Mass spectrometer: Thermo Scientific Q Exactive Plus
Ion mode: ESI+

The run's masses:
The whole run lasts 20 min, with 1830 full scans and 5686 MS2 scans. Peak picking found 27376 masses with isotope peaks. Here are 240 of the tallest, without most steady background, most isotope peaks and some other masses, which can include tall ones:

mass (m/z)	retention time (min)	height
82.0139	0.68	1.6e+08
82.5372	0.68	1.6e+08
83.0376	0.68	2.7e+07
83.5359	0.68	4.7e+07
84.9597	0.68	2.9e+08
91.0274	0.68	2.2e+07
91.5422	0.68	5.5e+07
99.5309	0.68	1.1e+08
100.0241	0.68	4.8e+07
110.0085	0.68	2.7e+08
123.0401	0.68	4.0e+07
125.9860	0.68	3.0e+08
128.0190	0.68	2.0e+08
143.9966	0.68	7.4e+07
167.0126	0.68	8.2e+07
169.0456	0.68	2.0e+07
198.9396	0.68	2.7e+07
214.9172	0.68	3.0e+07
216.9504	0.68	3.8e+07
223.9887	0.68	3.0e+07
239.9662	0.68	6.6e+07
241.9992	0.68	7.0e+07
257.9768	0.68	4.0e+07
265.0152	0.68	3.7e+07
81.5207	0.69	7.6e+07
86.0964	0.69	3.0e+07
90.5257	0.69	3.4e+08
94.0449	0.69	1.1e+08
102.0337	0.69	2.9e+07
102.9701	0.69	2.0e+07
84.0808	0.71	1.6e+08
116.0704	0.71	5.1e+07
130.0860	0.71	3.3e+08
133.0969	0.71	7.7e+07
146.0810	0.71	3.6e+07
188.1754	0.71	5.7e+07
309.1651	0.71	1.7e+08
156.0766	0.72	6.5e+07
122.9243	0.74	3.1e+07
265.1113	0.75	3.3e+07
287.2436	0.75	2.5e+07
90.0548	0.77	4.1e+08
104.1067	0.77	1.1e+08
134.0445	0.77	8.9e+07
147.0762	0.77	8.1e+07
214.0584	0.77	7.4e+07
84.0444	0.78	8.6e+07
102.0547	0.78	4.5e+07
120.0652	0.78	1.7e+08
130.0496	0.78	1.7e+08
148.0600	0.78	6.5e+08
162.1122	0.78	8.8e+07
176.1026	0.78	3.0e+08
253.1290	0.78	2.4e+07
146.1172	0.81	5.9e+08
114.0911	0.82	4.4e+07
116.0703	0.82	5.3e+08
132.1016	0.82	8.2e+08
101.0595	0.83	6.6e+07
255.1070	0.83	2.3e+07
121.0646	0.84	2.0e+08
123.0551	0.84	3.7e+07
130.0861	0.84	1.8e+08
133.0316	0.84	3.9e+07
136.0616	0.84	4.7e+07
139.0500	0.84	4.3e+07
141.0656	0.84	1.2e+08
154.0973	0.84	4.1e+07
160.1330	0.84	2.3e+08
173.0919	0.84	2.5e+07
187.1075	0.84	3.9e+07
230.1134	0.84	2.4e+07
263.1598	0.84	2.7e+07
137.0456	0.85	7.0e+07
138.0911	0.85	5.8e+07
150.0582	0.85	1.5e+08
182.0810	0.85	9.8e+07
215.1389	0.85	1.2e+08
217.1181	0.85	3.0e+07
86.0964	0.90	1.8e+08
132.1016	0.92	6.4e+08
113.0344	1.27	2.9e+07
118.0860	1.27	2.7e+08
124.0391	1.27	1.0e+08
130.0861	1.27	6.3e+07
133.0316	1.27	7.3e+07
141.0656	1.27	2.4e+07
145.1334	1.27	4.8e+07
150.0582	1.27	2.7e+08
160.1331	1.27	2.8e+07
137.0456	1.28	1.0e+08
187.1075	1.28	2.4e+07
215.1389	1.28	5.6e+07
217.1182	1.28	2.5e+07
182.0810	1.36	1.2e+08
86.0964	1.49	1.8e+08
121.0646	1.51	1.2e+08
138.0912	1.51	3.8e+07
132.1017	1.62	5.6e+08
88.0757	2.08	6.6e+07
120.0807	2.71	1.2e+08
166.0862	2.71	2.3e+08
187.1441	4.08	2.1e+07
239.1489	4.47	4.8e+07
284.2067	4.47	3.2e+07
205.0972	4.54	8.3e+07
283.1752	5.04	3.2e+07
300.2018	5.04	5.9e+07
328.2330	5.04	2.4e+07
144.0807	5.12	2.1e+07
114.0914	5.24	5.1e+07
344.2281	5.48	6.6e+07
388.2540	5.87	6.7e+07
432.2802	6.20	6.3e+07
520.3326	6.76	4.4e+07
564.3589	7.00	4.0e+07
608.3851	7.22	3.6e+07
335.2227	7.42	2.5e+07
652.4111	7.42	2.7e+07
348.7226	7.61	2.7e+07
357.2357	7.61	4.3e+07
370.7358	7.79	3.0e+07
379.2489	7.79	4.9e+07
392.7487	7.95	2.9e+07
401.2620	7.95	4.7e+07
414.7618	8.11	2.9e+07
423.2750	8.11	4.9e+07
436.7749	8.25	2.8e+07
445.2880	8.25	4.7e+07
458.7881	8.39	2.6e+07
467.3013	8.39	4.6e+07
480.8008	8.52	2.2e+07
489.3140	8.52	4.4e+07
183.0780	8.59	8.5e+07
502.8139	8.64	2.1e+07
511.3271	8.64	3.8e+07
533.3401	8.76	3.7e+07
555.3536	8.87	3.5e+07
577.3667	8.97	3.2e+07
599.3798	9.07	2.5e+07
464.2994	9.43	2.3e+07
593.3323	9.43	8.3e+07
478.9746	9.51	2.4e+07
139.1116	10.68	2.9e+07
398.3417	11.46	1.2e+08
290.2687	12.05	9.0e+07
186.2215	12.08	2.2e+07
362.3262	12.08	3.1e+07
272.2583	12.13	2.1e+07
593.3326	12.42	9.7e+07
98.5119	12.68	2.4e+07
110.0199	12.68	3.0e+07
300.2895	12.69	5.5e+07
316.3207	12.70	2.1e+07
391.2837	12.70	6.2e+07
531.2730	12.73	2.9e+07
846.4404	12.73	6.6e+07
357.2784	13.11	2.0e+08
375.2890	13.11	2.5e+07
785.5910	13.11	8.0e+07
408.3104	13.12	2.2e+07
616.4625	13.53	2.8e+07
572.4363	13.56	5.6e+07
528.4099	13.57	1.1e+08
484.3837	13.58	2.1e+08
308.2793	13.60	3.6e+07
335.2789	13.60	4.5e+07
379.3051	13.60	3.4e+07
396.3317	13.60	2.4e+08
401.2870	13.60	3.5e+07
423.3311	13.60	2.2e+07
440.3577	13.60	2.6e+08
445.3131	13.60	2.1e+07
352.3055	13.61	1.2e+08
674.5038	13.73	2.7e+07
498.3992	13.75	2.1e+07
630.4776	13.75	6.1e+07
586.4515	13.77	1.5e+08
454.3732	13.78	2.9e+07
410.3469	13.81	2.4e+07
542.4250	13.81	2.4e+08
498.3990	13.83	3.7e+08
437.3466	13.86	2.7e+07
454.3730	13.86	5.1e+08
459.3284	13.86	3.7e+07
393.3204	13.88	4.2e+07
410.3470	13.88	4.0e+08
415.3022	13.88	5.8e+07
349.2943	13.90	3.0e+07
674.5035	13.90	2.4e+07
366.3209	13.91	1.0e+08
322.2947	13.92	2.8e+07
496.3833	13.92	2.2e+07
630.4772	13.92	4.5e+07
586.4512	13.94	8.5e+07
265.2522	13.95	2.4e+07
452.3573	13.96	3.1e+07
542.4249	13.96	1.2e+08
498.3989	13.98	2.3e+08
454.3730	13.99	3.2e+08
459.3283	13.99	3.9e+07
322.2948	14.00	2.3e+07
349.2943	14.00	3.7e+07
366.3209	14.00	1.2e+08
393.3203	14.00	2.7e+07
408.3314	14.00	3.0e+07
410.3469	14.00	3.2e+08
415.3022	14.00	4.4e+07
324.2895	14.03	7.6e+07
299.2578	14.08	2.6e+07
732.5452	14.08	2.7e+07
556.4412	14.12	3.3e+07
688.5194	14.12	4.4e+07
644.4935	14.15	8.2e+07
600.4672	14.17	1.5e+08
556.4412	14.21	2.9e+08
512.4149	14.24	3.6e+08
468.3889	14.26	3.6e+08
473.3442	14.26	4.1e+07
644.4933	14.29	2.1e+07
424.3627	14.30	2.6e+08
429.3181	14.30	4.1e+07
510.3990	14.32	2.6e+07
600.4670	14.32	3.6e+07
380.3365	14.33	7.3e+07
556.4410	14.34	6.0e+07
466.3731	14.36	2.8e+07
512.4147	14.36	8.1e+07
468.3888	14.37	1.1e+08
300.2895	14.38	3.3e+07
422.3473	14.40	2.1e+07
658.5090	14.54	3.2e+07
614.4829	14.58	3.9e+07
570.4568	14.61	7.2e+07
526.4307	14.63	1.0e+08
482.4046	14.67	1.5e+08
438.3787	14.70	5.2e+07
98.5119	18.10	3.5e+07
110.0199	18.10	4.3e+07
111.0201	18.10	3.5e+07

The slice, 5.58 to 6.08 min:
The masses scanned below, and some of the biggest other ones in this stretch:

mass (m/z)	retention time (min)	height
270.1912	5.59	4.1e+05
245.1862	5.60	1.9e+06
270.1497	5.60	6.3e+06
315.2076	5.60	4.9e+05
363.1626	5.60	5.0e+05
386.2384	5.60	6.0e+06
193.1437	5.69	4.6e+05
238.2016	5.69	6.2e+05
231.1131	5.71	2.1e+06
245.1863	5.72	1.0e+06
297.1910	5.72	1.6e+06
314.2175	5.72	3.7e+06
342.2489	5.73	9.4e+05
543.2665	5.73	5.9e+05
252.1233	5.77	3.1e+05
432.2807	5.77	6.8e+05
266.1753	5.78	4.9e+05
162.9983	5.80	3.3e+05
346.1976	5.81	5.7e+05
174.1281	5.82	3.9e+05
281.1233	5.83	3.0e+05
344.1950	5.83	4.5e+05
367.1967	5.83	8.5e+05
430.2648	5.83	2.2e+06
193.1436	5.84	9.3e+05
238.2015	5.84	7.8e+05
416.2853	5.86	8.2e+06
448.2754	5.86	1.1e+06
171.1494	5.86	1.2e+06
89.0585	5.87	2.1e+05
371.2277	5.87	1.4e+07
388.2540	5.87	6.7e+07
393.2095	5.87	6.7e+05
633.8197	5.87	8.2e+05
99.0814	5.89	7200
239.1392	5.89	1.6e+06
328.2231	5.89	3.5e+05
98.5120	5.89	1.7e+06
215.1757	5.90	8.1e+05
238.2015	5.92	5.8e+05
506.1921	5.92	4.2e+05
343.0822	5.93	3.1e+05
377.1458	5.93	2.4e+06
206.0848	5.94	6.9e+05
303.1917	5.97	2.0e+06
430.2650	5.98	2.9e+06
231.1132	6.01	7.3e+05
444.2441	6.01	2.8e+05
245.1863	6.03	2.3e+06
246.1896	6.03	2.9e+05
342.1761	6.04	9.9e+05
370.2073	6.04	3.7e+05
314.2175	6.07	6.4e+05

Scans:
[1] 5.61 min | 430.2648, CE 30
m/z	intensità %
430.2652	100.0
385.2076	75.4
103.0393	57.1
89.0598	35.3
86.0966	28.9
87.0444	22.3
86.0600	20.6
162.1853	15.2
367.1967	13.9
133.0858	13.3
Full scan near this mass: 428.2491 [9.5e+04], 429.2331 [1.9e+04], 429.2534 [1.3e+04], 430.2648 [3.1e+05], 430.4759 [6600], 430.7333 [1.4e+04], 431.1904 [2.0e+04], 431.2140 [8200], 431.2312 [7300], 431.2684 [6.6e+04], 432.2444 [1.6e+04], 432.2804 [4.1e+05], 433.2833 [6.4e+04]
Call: Ion C19H36N5O6+, likely [M+H]+ of C19H35N5O6; structure open. This scan alone may not settle the call. Confidence 0.91.
Annotated peaks:
- 86.0600: C4H8NO+
- 86.0966: C5H12N+
- 87.0444: C4H7O2+
- 89.0598: C4H9O2+
- 103.0393: C4H7O3+
- 367.1967: C17H27N4O5+
- 385.2076: C17H29N4O6+ (loss of C2H7N)
- 430.2652: C19H36N5O6+ precursor

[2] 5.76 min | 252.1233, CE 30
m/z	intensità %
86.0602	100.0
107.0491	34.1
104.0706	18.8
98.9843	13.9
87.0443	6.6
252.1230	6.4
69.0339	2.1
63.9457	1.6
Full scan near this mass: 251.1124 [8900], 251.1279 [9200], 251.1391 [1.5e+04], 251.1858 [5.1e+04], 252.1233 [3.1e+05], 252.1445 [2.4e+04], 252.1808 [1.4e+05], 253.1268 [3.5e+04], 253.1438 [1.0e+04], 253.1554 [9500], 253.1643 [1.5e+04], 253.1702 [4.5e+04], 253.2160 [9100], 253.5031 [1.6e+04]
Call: The ion is C13H18NO4+. Confidence 1.00. Likely class: Carboxylic acids and derivatives.
Annotated peaks:
- 86.0602: C4H8NO+
- 87.0443: C4H7O2+
- 104.0706: C4H10NO2+
- 107.0491: C7H7O+
- 252.1230: C13H18NO4+ precursor

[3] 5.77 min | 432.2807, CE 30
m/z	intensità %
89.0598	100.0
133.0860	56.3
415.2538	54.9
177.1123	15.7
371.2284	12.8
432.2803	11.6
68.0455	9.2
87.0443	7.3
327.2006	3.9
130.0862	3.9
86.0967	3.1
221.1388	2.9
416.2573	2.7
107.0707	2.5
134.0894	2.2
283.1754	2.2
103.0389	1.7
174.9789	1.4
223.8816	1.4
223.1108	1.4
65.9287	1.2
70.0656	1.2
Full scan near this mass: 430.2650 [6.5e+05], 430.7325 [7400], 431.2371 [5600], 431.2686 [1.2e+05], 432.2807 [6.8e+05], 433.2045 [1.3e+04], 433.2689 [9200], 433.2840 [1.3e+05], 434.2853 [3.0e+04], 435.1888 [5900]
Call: [M+NH4]+ of C18H38O10, probably Nonaethylene glycol, OCCOCCOCCOCCOCCOCCOCCOCCOCCO. Confidence 0.87. Likely class: Organooxygen compounds.
Chance of each structure for C18H38O10 [M+NH4]+:
- Nonaethylene glycol, OCCOCCOCCOCCOCCOCCOCCOCCOCCO: 0.87
- something else: 0.13
Annotated peaks:
- 87.0443: C4H7O2+
- 89.0598: C4H9O2+ (*CCOCCO)
- 177.1123: C8H17O4+ (*CCOCCOCCOCCO)
- 371.2284: C16H35O9+ (*OCCOCCOCCOCCOCCOCCOCCOCCO)
- 415.2538: C18H39O10+ (loss of NH3)
- 432.2803: C18H42NO10+ precursor

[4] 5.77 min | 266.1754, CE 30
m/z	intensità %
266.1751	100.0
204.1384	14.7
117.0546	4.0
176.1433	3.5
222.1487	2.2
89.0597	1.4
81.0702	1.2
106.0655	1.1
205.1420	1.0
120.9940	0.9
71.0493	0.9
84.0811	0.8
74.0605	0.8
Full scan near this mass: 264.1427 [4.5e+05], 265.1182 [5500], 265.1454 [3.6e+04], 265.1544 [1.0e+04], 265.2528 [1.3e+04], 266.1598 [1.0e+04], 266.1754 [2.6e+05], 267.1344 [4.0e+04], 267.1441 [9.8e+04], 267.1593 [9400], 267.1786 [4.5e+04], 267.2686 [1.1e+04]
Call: The ion is C15H24NO3+. Confidence 0.97.
Annotated peaks:
- 71.0493: C4H7O+
- 74.0605: C3H8NO+
- 81.0702: C6H9+
- 84.0811: C5H10N+
- 106.0655: C7H8N+
- 117.0546: C5H9O3+
- 176.1433: C12H18N+ (loss of C3H6O3)
- 204.1384: C13H18NO+ (loss of C2H6O2)
- 222.1487: C13H20NO2+ (loss of C2H4O)
- 266.1751: C15H24NO3+ precursor

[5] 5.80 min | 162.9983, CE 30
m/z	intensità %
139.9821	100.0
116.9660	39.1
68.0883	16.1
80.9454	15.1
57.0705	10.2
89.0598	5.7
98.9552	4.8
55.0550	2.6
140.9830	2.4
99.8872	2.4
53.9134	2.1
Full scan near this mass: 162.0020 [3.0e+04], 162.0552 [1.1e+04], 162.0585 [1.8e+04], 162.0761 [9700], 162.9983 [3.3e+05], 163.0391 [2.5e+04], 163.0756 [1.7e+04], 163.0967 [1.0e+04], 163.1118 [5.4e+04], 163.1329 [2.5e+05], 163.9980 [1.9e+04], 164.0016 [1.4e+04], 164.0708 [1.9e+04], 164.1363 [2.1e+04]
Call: Reads as inorganic or metal-containing ion. Confidence 0.80. The spectrum may be mixed.

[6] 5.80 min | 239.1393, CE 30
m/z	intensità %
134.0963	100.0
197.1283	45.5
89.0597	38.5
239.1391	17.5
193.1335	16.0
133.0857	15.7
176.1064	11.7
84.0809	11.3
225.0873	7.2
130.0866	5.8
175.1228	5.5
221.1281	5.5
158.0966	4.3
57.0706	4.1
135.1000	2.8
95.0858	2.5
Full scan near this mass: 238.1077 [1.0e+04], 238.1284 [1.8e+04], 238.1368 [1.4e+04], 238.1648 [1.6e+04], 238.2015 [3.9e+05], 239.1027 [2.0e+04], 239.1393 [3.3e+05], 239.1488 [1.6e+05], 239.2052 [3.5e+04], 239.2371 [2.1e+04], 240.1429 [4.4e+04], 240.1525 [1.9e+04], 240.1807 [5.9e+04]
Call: Ion C12H19N2O3+, likely [M+H]+ of C12H18N2O3; structure open. Confidence 0.97. Likely class: Carboxylic acids and derivatives.
Chance of each structure for C12H18N2O3 [M+H]+:
- CC(=O)NC(CCCCn1cccc1)C(=O)O (in silico): 0.13
- CC(=O)c1cccn1CCCCC(N)C(=O)O (in silico): 0.06
- something else: 0.81
Annotated peaks:
- 57.0706: C4H9+
- 84.0809: C5H10N+
- 130.0866: C6H12NO2+
- 134.0963: C9H12N+
- 158.0966: C11H12N+
- 175.1228: C11H15N2+ (loss of CH2O2 + H2O)
- 176.1064: C11H14NO+ (loss of CH5NO2)
- 193.1335: C11H17N2O+ (loss of CH2O2)
- 197.1283: C10H17N2O2+ (loss of C2H2O)
- 221.1281: C12H17N2O2+ (loss of H2O)
- 239.1391: C12H19N2O3+ precursor

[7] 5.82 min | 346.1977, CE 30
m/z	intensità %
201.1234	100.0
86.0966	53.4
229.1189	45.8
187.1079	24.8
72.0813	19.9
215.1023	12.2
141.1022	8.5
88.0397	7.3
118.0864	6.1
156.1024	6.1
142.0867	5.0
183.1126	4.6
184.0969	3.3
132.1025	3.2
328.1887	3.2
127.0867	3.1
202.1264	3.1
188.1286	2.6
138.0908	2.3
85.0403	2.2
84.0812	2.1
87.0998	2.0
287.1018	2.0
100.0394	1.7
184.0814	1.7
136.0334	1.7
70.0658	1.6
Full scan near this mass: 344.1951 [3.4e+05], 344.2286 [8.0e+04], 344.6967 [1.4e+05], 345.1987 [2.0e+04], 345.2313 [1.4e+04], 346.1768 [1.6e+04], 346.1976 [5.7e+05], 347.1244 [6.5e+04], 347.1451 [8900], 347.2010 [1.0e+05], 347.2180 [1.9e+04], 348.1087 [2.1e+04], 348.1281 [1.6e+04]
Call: [M+H]+ of C15H27N3O6; a weak lead is Asp-Leu-Val, CC(C)CC(NC(=O)C(N)CC(=O)O)C(=O)NC(C(=O)O)C(C)C or something close to it. Confidence 0.52.
Chance of each structure for C15H27N3O6 [M+H]+:
- Asp-Leu-Val, CC(C)CC(NC(=O)C(N)CC(=O)O)C(=O)NC(C(=O)O)C(C)C: 0.08
- Asp-Ile-Val, CCC(C)C(NC(=O)C(N)CC(=O)O)C(=O)NC(C(=O)O)C(C)C: 0.07
- something else: 0.85
Annotated peaks:
- 72.0813: C4H10N+
- 86.0966: C5H12N+
- 88.0397: C3H6NO2+
- 118.0864: C5H12NO2+
- 141.1022: C7H13N2O+
- 142.0867: C7H12NO2+
- 156.1024: C8H14NO2+
- 183.1126: C9H15N2O2+
- 187.1079: C8H15N2O3+
- 201.1234: C9H17N2O3+
- 215.1023: C9H15N2O4+
- 229.1189: C10H17N2O4+

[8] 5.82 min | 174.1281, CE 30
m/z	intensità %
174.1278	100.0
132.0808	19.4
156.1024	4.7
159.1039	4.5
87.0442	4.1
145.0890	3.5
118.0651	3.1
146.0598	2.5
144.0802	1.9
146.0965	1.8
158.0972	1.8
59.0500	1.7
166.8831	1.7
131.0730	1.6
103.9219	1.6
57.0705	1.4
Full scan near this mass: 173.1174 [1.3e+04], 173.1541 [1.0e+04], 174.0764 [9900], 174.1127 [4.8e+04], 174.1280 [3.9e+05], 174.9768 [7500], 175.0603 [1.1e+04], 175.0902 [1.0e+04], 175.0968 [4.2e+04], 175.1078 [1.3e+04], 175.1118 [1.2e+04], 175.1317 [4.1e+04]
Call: Tentatively 2,2,4-Trimethyl-1,2-dihydroquinoline, CC1=CC(C)(C)Nc2ccccc21 (C12H15N, [M+H]+). Confidence 0.56.
Chance of each structure for C12H15N [M+H]+:
- 2,2,4-Trimethyl-1,2-dihydroquinoline, CC1=CC(C)(C)Nc2ccccc21: 0.56
- 3-(2-methylpropyl)-1H-indole, CC(C)Cc1c[nH]c2ccccc12: 0.07
- 3-butyl-1H-indole, CCCCc1c[nH]c2ccccc12: 0.04
- something else: 0.33
Annotated peaks:
- 57.0705: C4H9+
- 118.0651: C8H8N+ (loss of C4H8)
- 132.0808: C9H10N+ (loss of C3H6)
- 144.0802: C10H10N+ (loss of C2H6)
- 145.0890: C10H11N+•
- 146.0965: C10H12N+ (loss of C2H4)
- 158.0972: C11H12N+ (loss of CH4)
- 159.1039: C11H13N+•
- 174.1278: C12H16N+ precursor

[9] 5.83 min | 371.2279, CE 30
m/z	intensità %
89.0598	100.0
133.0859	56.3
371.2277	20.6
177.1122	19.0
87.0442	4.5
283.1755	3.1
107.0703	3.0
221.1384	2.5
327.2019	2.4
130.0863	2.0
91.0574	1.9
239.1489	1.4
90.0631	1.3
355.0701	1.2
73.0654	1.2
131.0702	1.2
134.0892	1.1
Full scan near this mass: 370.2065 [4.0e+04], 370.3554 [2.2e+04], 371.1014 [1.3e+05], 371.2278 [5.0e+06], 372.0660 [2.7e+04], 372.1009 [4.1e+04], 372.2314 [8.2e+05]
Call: The ion is C16H35O9+. Confidence 0.99. Likely class: Organooxygen compounds.
Annotated peaks:
- 87.0442: C4H7O2+
- 89.0598: C4H9O2+
- 177.1122: C8H17O4+
- 371.2277: C16H35O9+ precursor

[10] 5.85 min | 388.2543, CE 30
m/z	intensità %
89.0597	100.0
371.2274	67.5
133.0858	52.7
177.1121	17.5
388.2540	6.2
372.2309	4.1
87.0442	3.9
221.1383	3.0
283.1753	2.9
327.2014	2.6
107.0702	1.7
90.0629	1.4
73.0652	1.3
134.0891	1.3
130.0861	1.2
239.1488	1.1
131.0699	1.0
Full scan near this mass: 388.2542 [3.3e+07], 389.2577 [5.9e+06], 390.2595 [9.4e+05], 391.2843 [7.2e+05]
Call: Appears at about the same time as scan 9, and together they fit one molecule, C16H34O9, as [M+H]+ there and [M+NH4]+ here. Best structure, with high confidence: Octaethylene glycol, OCCOCCOCCOCCOCCOCCOCCOCCO (C16H34O9, [M+NH4]+). Confidence 0.92. Likely class: Organooxygen compounds.
Chance of each structure for C16H34O9 [M+NH4]+:
- Octaethylene glycol, OCCOCCOCCOCCOCCOCCOCCOCCO: 0.92
- something else: 0.08
Annotated peaks:
- 89.0597: C4H9O2+ (*CCOCCO)
- 177.1121: C8H17O4+ (*CCOCCOCCOCCO)
- 371.2274: C16H35O9+ (loss of NH3)
- 388.2540: C16H38NO9+ precursor

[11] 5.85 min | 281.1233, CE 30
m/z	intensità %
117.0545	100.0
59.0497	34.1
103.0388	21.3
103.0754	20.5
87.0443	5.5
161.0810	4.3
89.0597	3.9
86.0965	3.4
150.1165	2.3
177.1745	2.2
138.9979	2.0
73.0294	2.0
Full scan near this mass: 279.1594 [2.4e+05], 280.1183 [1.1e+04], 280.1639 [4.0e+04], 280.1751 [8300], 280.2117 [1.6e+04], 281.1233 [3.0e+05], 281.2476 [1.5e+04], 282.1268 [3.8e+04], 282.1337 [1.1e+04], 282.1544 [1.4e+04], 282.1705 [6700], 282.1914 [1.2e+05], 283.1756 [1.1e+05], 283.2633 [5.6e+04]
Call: Tentatively COC(=O)COCCOCCOCCOCC(=O)O (C11H20O8, [M+H]+). Confidence 0.50. Likely class: Carboxylic acids and derivatives.
Chance of each structure for C11H20O8 [M+H]+:
- COC(=O)COCCOCCOCCOCC(=O)O: 0.50
- something else: 0.50
Annotated peaks:
- 59.0497: C3H7O+
- 87.0443: C4H7O2+
- 103.0388: C4H7O3+
- 103.0754: C5H11O2+
- 117.0545: C5H9O3+
- 161.0810: C7H13O4+

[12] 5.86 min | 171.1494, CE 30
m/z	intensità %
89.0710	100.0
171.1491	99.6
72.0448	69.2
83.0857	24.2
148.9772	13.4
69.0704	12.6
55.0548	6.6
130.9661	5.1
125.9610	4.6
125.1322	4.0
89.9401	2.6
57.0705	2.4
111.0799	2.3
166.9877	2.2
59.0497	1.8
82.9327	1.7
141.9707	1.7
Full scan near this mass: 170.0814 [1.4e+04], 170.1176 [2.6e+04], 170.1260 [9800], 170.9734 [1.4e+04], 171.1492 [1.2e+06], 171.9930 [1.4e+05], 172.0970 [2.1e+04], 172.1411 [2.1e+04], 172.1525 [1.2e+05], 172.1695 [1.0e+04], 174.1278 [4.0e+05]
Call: Ion C9H19N2O+, likely [M+H]+ of C9H18N2O; structure open. Confidence 0.89.
Chance of each structure for C9H18N2O [M+H]+:
- 3-Cyclohexyl-1,1-dimethylurea, CN(C)C(=O)NC1CCCCC1: 0.28
- something else: 0.72
Annotated peaks:
- 55.0548: C4H7+
- 69.0704: C5H9+
- 72.0448: C3H6NO+ (loss of C6H13N)
- 83.0857: C6H11+ (loss of C3H8N2O)
- 89.0710: C3H9N2O+ (loss of C6H10)
- 171.1491: C9H19N2O+ precursor

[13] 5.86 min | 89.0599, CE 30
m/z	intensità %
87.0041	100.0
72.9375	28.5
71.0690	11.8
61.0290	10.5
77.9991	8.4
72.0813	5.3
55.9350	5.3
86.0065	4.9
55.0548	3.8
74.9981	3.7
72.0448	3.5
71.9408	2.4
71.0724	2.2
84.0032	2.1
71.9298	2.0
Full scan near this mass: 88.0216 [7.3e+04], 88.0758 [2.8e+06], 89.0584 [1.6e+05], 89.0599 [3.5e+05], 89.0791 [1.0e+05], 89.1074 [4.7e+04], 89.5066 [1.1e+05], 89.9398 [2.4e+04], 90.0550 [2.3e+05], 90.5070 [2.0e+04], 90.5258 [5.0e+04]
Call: The ion is C4H9O2+. This scan alone may not settle the call. Some main peaks are unassigned, so the spectrum may be mixed. The spectrum may be mixed.

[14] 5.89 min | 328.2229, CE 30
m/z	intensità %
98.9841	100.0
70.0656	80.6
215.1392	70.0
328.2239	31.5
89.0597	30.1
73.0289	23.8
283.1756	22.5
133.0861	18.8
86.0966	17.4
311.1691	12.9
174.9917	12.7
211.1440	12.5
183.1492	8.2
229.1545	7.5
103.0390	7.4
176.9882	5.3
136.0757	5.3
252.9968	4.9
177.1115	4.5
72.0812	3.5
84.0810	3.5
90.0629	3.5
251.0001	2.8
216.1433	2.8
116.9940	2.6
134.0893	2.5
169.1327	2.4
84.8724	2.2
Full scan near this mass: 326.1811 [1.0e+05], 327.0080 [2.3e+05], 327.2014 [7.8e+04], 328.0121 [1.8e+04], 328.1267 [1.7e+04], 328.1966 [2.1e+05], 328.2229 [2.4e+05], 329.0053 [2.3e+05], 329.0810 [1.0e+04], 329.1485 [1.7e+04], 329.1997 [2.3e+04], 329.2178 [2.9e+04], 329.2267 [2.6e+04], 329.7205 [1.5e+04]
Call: The ion is C16H30N3O4+. Confidence 1.00. The spectrum may be mixed.
Annotated peaks:
- 70.0656: C4H8N+
- 73.0289: C3H5O2+
- 86.0966: C5H12N+
- 103.0390: C4H7O3+
- 136.0757: C8H10NO+
- 183.1492: C10H19N2O+
- 211.1440: C11H19N2O2+
- 215.1392: C10H19N2O3+
- 229.1545: C11H21N2O3+ (loss of C5H9NO)
- 328.2239: C16H30N3O4+ precursor

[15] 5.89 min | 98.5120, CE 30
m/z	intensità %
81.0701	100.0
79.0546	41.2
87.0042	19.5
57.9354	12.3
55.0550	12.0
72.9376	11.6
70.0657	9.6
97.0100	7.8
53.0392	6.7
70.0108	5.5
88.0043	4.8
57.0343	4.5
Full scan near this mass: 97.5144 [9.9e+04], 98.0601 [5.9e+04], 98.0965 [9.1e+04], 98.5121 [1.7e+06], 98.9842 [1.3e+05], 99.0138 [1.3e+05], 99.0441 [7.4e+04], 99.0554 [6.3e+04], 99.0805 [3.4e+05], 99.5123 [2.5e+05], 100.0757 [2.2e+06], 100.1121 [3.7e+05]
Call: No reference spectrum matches. Formula: undetermined.

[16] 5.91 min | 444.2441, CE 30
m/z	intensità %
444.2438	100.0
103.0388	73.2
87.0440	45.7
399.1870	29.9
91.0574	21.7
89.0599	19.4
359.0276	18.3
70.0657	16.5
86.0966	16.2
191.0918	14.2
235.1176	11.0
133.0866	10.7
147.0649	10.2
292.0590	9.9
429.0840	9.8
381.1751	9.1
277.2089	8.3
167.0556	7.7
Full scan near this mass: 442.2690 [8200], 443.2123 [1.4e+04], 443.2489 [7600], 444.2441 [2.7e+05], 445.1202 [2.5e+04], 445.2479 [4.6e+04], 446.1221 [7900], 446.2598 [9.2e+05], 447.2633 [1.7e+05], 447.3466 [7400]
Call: Ion formula probably C18H38NO11+. Confidence 0.87. Likely class: Carboxylic acids and derivatives.
Annotated peaks:
- 87.0440: C4H7O2+
- 89.0599: C4H9O2+
- 103.0388: C4H7O3+
- 147.0649: C6H11O4+
- 167.0556: C5H11O6+
- 191.0918: C8H15O5+
- 235.1176: C10H19O6+
- 381.1751: C16H29O10+
- 399.1870: C16H31O11+ (loss of C2H7N)
- 444.2438: C18H38NO11+ precursor

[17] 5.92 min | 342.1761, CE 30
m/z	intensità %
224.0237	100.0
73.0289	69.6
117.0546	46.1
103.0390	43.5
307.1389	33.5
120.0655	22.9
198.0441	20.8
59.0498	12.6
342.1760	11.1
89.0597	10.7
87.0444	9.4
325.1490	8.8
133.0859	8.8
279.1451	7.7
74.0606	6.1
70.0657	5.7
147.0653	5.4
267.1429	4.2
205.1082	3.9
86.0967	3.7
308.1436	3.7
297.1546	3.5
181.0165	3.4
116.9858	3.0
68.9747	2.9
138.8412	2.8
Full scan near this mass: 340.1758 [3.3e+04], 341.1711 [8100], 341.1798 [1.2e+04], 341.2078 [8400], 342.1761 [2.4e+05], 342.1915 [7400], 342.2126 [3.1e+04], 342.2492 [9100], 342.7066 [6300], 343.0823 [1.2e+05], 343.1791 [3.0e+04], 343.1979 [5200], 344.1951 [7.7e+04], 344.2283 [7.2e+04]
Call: The ion is C13H28NO9+. This scan alone may not settle the call. Confidence 0.96.
Annotated peaks:
- 59.0498: C3H7O+
- 73.0289: C3H5O2+
- 87.0444: C4H7O2+
- 89.0597: C4H9O2+
- 103.0390: C4H7O3+
- 117.0546: C5H9O3+
- 147.0653: C6H11O4+
- 267.1429: C11H23O7+ (loss of C2H5NO2)
- 279.1451: C12H23O7+ (loss of CH5NO2)
- 307.1389: C13H23O8+ (loss of H2O + NH3)
- 325.1490: C13H25O9+ (loss of NH3)
- 342.1760: C13H28NO9+ precursor

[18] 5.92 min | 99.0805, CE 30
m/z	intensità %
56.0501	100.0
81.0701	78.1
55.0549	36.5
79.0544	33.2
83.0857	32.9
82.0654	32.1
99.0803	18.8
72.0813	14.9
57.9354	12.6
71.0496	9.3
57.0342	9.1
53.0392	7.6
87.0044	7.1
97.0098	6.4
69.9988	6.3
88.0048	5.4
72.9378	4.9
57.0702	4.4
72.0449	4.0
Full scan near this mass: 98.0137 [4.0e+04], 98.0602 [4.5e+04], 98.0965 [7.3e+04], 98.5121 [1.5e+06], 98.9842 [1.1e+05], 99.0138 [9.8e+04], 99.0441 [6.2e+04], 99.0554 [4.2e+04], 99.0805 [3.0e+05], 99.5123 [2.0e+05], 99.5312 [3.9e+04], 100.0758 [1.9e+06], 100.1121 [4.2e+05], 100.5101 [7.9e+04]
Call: Ion C6H11O+, likely [M+H]+ of C6H10O; structure open. The spectrum may be mixed.

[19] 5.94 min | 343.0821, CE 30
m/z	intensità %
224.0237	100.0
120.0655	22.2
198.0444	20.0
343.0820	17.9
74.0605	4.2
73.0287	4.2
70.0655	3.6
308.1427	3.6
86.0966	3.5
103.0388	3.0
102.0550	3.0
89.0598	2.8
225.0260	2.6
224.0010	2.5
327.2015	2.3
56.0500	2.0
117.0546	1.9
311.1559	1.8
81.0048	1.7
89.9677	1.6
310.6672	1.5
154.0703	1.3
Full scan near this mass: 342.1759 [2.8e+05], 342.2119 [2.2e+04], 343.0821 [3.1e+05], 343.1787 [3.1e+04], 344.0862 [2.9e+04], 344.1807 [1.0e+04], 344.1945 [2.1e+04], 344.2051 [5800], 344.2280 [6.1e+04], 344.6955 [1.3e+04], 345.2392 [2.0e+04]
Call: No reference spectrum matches. Formula: undetermined. Fragments with one fitting formula: 120.0655 C4H10NO3+.

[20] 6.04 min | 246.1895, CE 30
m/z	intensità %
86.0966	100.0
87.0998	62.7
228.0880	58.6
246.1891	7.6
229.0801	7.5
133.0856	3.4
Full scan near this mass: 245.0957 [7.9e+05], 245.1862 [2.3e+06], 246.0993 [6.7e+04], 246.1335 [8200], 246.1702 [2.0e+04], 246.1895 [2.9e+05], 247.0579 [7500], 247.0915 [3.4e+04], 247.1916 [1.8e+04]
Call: The ion is C12H25N2O3+. The selected precursor is its M+1 isotope peak.

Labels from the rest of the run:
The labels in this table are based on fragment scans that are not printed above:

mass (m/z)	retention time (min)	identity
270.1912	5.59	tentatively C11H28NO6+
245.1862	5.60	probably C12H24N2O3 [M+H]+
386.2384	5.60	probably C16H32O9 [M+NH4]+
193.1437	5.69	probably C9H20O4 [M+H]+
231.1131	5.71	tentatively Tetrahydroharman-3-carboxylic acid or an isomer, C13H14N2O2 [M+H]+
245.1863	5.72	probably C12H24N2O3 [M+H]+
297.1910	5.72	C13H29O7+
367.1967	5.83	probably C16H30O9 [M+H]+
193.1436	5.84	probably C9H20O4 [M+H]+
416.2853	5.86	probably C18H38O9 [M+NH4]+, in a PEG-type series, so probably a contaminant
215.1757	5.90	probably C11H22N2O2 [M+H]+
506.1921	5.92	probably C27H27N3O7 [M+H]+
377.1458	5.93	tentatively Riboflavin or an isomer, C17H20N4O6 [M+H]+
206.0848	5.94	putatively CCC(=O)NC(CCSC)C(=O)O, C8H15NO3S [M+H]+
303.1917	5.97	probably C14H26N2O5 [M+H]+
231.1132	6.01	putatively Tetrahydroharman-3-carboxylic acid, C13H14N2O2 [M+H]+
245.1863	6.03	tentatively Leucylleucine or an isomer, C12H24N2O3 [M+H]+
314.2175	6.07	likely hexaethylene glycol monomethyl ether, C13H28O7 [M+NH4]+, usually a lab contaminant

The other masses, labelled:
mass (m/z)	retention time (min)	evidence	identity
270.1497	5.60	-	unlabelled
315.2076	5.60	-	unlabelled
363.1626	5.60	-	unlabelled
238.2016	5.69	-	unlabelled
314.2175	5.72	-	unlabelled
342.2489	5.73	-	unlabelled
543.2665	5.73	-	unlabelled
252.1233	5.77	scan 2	C13H18NO4+
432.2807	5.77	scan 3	likely Nonaethylene glycol, C18H38O10 [M+NH4]+, usually a lab contaminant
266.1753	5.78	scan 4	C15H24NO3+
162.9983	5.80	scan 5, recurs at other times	probably an inorganic or metal-containing ion (perhaps background, or a peak's tail)
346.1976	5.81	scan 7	tentatively Asp-Leu-Val or an isomer, C15H27N3O6 [M+H]+
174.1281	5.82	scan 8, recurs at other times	tentatively 2,2,4-Trimethyl-1,2-dihydroquinoline, C12H15N [M+H]+, usually a lab contaminant (perhaps background, or a peak's tail)
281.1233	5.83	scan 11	tentatively COC(=O)COCCOCCOCCOCC(=O)O, C11H20O8 [M+H]+, usually a lab contaminant
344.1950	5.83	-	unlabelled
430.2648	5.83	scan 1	probably C19H35N5O6 [M+H]+
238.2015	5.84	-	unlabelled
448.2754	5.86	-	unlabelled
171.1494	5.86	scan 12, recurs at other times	probably C9H18N2O [M+H]+ (perhaps background, or a peak's tail)
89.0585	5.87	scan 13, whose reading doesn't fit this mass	unlabelled
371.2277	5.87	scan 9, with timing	probably [M+H]+ of the molecule that gives 388.2540 (Octaethylene glycol), usually a lab contaminant
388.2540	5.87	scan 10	Octaethylene glycol, C16H34O9 [M+NH4]+, usually a lab contaminant
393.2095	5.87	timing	probably [M+Na]+ of the molecule that gives 388.2540 (Octaethylene glycol), usually a lab contaminant
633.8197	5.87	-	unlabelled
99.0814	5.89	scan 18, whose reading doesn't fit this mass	unlabelled
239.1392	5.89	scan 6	probably C12H18N2O3 [M+H]+
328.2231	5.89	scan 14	C16H30N3O4+ (the spectrum may be mixed)
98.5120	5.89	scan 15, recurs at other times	unlabelled (perhaps background, or a peak's tail)
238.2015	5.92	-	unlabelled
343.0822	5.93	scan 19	unlabelled
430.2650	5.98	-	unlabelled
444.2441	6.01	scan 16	tentatively C18H38NO11+
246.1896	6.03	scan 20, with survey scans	probably an isotope peak of 245.1863
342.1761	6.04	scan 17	probably C13H28NO9+
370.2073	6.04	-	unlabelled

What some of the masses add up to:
- At 5.87 min, 3 masses probably come from one molecule, Octaethylene glycol (C16H34O9), usually a lab contaminant: 388.2540 [M+NH4]+, 371.2277 [M+H]+ and 393.2095 [M+Na]+.